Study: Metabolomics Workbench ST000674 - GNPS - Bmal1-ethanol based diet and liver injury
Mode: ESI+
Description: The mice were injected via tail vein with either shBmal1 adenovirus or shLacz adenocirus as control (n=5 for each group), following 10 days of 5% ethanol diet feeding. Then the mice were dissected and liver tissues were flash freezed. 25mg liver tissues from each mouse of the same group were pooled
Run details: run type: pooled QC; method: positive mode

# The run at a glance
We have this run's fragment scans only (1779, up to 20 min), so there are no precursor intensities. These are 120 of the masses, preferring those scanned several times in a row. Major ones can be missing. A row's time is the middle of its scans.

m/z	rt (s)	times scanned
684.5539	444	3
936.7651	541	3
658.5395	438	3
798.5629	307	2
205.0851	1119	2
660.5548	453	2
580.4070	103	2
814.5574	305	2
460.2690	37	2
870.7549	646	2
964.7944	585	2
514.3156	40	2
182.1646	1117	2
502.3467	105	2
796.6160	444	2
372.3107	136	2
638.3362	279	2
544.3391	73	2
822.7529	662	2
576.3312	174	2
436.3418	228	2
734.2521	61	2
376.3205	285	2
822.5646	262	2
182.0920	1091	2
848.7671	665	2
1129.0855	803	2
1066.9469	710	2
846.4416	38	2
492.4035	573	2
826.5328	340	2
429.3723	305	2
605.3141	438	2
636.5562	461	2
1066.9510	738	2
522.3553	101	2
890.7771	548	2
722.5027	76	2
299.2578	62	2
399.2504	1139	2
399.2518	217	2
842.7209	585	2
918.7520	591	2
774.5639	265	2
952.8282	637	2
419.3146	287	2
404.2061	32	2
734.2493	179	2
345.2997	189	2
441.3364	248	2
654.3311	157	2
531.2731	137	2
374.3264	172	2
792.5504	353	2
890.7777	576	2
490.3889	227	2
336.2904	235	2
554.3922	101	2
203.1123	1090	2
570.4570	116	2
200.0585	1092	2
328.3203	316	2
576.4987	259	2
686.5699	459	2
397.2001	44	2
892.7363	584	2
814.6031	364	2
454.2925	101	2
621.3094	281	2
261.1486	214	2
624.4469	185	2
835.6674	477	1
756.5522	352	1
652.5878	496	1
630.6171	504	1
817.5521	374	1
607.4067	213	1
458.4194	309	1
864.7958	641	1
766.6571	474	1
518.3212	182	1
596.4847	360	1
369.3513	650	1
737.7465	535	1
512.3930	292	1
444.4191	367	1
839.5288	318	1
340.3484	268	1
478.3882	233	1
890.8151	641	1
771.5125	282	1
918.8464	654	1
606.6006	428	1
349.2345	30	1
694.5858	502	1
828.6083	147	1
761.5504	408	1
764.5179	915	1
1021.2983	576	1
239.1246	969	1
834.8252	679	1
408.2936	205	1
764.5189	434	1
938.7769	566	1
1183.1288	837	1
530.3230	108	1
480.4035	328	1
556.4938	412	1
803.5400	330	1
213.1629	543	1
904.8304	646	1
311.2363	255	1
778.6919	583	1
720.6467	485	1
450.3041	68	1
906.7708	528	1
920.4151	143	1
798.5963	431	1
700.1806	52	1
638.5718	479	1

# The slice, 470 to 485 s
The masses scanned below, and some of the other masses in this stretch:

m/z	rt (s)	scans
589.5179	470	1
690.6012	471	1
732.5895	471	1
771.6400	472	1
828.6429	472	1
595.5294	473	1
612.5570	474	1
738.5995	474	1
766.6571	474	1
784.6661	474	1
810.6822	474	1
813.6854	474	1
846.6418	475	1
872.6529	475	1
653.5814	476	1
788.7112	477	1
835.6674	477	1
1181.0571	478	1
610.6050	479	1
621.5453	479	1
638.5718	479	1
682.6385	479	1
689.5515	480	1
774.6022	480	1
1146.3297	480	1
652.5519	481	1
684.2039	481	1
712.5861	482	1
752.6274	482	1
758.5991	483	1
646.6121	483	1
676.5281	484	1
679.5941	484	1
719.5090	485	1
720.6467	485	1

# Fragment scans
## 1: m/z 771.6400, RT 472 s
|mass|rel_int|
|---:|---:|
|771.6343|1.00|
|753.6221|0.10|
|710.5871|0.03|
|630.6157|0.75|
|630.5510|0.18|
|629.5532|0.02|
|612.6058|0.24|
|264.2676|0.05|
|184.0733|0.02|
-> Ion C44H88N2O6P+, likely [M+H]+ of C44H87N2O6P; structure open. Confidence 0.95.
Annotated peaks: 771.6343 C44H88N2O6P+ precursor | 630.6157 C42H80NO2+ (C2H8NO4P lost) | 264.2676 C18H34N+

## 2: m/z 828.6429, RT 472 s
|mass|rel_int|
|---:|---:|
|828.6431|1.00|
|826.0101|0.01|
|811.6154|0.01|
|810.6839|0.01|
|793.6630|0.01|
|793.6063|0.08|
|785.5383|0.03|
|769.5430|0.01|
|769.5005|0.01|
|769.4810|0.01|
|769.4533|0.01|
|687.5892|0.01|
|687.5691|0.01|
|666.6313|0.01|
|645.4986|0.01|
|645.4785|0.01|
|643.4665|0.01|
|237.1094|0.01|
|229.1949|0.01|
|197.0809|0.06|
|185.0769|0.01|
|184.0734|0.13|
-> Formula only (level 4): ion C47H91NO8P+; adduct uncertain.
Annotated peaks: 828.6431 C47H91NO8P+ precursor | 687.5691 C40H80O6P+ (C7H11NO2 lost) | 229.1949 C17H25+ | 197.0809 C10H13O4+ | 184.0734 C5H15NO4P+

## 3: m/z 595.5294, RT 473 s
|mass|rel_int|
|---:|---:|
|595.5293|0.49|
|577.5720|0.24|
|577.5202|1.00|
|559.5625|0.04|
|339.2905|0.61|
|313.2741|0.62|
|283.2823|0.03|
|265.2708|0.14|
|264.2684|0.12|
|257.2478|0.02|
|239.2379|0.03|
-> Ion formula probably C37H71O5+.
Annotated peaks: 595.5293 C37H71O5+ precursor | 577.5202 C37H69O4+ (H2O lost) | 339.2905 C21H39O3+ | 313.2741 C19H37O3+

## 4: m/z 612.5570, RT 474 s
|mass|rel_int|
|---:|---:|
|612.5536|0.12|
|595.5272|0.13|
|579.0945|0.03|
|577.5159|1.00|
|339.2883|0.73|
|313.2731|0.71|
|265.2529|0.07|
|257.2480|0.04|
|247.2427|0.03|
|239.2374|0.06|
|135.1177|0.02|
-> [M+NH4]+ of DG 16:0_18:1, C37H70O5 (rule-based lipid annotation). Chain lengths come from the fragments; sn-positions and double-bond positions are open.
Annotated peaks: 612.5536 C37H74NO5+ precursor | 595.5272 C37H71O5+ (NH3 lost) | 339.2883 C21H39O3+ | 313.2731 C19H37O3+ | 265.2529 C18H33O+ | 239.2374 C16H31O+

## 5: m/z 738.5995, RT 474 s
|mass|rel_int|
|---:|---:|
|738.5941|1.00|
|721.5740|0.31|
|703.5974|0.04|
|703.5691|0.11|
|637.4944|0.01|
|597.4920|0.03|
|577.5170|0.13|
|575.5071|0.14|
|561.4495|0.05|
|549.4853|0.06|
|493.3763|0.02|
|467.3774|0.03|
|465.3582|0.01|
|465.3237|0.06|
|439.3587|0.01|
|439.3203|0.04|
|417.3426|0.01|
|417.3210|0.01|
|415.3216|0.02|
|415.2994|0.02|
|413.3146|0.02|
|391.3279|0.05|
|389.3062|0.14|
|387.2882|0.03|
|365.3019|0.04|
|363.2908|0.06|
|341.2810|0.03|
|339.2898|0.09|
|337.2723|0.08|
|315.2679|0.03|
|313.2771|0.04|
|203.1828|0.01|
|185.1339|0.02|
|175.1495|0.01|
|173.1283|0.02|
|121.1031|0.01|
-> The ion is best explained as C47H80NO5+.
Annotated peaks: 721.5740 C47H77O5+ (NH3 lost) | 703.5691 C47H75O4+ (H2O + NH3 lost) | 597.4920 C39H65O4+ (C8H15NO lost) | 577.5170 C37H69O4+ (C10H11NO lost) | 561.4495 C35H61O5+ (C12H19N lost) | 549.4853 C35H65O4+ (C12H15NO lost) | 465.3582 C28H49O5+ | 465.3237 C30H43NO3+• | 439.3587 C30H47O2+ | 439.3203 C29H43O3+ | 415.3216 C27H43O3+ | 389.3062 C25H41O3+ | 387.2882 C25H39O3+ | 363.2908 C23H39O3+ | 339.2898 C21H39O3+ | 337.2723 C21H37O3+ | 315.2679 C22H35O+ | 313.2771 C22H35N+• | 185.1339 C14H17+ | 175.1495 C13H19+

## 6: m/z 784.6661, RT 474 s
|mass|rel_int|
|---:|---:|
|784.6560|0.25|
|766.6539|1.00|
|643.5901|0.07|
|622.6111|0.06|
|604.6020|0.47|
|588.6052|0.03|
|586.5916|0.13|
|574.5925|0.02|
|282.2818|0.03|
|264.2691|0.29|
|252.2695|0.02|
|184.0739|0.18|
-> Ion C46H90NO8+, likely [M+H]+ of C46H89NO8; structure open. Confidence 1.00. Likely class: Sphingolipids.
Annotated peaks: 766.6539 C46H88NO7+ (H2O lost) | 643.5901 C39H79O6+ (C7H11NO2 lost) | 622.6111 C40H80NO3+ (C6H10O5 lost) | 604.6020 C40H78NO2+ (C6H12O6 lost) | 586.5916 C40H76NO+ (C6H14O7 lost) | 264.2691 C18H34N+

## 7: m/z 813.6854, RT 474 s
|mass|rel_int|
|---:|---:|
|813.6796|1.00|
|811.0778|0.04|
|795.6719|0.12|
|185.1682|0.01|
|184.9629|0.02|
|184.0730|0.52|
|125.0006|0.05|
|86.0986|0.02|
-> Fragments are those of a sphingomyelin. Mass fits SM 42:2;O2, C47H93N2O6P, as [M+H]+.
Annotated peaks: 813.6796 C47H94N2O6P+ precursor | 795.6719 C47H92N2O5P+ (H2O lost) | 184.0730 C5H15NO4P+ | 125.0006 C2H6O4P+

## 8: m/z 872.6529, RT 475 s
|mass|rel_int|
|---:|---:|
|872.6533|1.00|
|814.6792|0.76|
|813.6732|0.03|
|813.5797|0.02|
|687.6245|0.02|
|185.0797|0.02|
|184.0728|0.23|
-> Ion formula probably C50H92NNaO7P+.

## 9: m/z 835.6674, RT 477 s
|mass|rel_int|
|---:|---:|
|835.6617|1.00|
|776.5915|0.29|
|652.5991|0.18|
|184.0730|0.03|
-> Appears at about the same time as scan 7, and the two masses fit one molecule, C47H93N2O6P, as [M+H]+ there and [M+Na]+ here. [M+Na]+ of SM 42:2;O2, C47H93N2O6P. Confidence 0.95.
Annotated peaks: 835.6617 C47H93N2NaO6P+ precursor | 776.5915 C44H84NNaO6P+ (C3H9N lost)

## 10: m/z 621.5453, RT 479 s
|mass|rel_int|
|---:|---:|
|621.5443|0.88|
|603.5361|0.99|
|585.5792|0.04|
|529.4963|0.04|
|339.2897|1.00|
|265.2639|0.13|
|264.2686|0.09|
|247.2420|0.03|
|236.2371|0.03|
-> Ion C39H73O5+, likely [M+H]+ of C39H72O5; structure open. Confidence 0.99. Likely class: Glycerolipids.
Annotated peaks: 621.5443 C39H73O5+ precursor | 603.5361 C39H71O4+ (H2O lost) | 339.2897 C21H39O3+

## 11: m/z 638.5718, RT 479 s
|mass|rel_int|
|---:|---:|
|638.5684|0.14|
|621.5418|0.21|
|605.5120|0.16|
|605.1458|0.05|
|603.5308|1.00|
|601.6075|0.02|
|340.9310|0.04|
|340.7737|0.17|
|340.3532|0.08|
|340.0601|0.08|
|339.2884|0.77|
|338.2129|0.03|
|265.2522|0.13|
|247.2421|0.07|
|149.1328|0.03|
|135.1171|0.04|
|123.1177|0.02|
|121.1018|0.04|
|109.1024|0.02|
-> Comes out with scan 10, and together they fit one molecule, C39H72O5, as [M+H]+ there and [M+NH4]+ here. Lipid: DG 18:1_18:1 (C39H72O5, [M+NH4]+).
Annotated peaks: 638.5684 C39H76NO5+ precursor | 339.2884 C21H39O3+ | 265.2522 C18H33O+ | 247.2421 C18H31+ | 135.1171 C10H15+

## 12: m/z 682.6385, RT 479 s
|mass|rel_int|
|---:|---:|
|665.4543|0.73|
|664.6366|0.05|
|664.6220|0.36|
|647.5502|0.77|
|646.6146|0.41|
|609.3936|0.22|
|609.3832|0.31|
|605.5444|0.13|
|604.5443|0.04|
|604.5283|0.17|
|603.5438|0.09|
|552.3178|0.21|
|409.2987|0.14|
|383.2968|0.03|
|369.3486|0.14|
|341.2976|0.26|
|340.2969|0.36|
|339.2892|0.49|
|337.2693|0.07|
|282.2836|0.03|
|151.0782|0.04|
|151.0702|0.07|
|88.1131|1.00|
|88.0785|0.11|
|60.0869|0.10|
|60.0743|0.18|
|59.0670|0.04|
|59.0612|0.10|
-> Ion formula probably C42H84NO5+. A better scan would help confirm this.

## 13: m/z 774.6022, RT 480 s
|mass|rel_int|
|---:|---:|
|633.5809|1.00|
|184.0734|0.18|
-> Ion formula C43H85NO8P+; adduct and structure open. Confidence 0.95.
Annotated peaks: 633.5809 C41H77O4+ (C2H8NO4P lost) | 184.0734 C5H15NO4P+

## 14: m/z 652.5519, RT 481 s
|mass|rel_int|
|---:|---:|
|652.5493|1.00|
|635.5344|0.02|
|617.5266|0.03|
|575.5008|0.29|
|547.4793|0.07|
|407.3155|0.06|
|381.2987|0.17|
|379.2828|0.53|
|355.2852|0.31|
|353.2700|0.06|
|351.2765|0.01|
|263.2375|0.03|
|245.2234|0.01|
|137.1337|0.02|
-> Ion formula probably C39H74NO6+.
Annotated peaks: 652.5493 C39H74NO6+ precursor | 575.5008 C37H67O4+ (C2H7NO2 lost) | 407.3155 C25H43O4+ | 381.2987 C23H41O4+ | 379.2828 C23H39O4+ | 355.2852 C21H39O4+ | 353.2700 C21H37O4+ | 263.2375 C18H31O+

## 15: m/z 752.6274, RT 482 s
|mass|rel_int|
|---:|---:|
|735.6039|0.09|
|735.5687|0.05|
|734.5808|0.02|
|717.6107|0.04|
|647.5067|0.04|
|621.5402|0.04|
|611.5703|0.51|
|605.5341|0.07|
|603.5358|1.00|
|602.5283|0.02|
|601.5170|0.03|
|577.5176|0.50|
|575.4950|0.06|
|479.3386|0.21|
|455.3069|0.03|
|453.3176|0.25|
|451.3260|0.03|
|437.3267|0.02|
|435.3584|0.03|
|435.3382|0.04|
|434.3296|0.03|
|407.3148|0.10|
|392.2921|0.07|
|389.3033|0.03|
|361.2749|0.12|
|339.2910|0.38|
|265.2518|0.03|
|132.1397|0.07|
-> Ion formula probably C47H82N3O4+. Confidence 0.52.
Annotated peaks: 735.6039 C47H79N2O4+ (NH3 lost) | 611.5703 C37H75N2O4+ (C10H7N lost) | 605.5341 C42H69O2+ (C5H13N3O2 lost) | 603.5358 C39H71O4+ (C8H11N3 lost) | 577.5176 C37H69O4+ (C10H13N3 lost) | 575.4950 C39H63N2O+ (C8H19NO3 lost) | 479.3386 C31H45NO3+• | 407.3148 C25H43O4+ | 392.2921 C22H38N3O3+ | 361.2749 C23H37O3+ | 339.2910 C21H39O3+

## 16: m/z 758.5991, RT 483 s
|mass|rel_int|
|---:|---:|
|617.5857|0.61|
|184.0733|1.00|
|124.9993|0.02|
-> Ion formula C43H85NO7P+; adduct and structure open. Confidence 0.99.
Annotated peaks: 617.5857 C41H77O3+ (C2H8NO4P lost) | 184.0733 C5H15NO4P+

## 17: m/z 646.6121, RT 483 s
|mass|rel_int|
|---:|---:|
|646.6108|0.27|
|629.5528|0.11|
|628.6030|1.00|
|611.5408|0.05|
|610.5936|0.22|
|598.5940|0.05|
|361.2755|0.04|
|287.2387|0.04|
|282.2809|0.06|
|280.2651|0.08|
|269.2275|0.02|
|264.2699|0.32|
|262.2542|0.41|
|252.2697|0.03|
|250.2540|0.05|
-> Cer 42:3;O2, C42H79NO3, [M+H]+; ceramide by its class-specific fragments. Sum composition; the individual chains are not resolved.
Annotated peaks: 646.6108 C42H80NO3+ precursor | 628.6030 C42H78NO2+ (H2O lost) | 610.5936 C42H76NO+ (2 H2O lost) | 598.5940 C41H76NO+ (CH4O2 lost) | 287.2387 C20H31O+ | 282.2809 C18H36NO+ | 280.2651 C18H34NO+ | 264.2699 C18H34N+ | 262.2542 C18H32N+ | 250.2540 C17H32N+

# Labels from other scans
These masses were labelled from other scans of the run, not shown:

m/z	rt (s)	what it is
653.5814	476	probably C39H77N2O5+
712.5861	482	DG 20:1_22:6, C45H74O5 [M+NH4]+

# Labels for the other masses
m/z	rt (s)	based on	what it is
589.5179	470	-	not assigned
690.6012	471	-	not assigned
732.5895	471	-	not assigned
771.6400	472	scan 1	probably C44H87N2O6P [M+H]+
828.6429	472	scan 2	C47H91NO8P+
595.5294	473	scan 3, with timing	probably [M+H]+ of the molecule that gives 612.5570 (DG 16:0_18:1)
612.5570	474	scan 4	DG 16:0_18:1, C37H70O5 [M+NH4]+
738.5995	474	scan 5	C47H80NO5+
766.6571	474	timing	probably [M+H-H2O]+ of the molecule that gives 784.6661 (C46H89NO8)
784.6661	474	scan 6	probably C46H89NO8 [M+H]+
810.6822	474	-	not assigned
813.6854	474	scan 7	SM 42:2;O2, C47H93N2O6P [M+H]+
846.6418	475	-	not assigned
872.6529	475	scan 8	tentatively C50H92NNaO7P+
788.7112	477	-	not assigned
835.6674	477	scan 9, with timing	probably [M+Na]+ of the molecule that gives 813.6854 (SM 42:2;O2)
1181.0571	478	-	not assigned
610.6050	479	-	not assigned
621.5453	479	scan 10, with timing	probably [M+H]+ of the molecule that gives 638.5718 (DG 18:1_18:1)
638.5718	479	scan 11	DG 18:1_18:1, C39H72O5 [M+NH4]+
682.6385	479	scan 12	tentatively C42H84NO5+
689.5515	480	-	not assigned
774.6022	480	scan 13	C43H85NO8P+
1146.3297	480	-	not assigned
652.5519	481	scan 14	tentatively C39H74NO6+
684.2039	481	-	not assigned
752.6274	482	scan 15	tentatively C47H82N3O4+
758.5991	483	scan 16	C43H85NO7P+
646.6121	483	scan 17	Cer 42:3;O2, C42H79NO3 [M+H]+
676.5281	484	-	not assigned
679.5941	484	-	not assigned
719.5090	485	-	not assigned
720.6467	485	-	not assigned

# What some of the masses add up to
- At 474 s, 2 masses probably come from one molecule, DG 16:0_18:1 (C37H70O5): 612.5570 [M+NH4]+ and 595.5294 [M+H]+.
- At 474 s, 2 masses probably come from one molecule, C46H89NO8: 784.6661 [M+H]+ and 766.6571 [M+H-H2O]+.
- At 474 s, 2 masses probably come from one molecule, SM 42:2;O2 (C47H93N2O6P): 813.6854 [M+H]+ and 835.6674 [M+Na]+.
- At 479 s, 2 masses probably come from one molecule, DG 18:1_18:1 (C39H72O5): 638.5718 [M+NH4]+ and 621.5453 [M+H]+.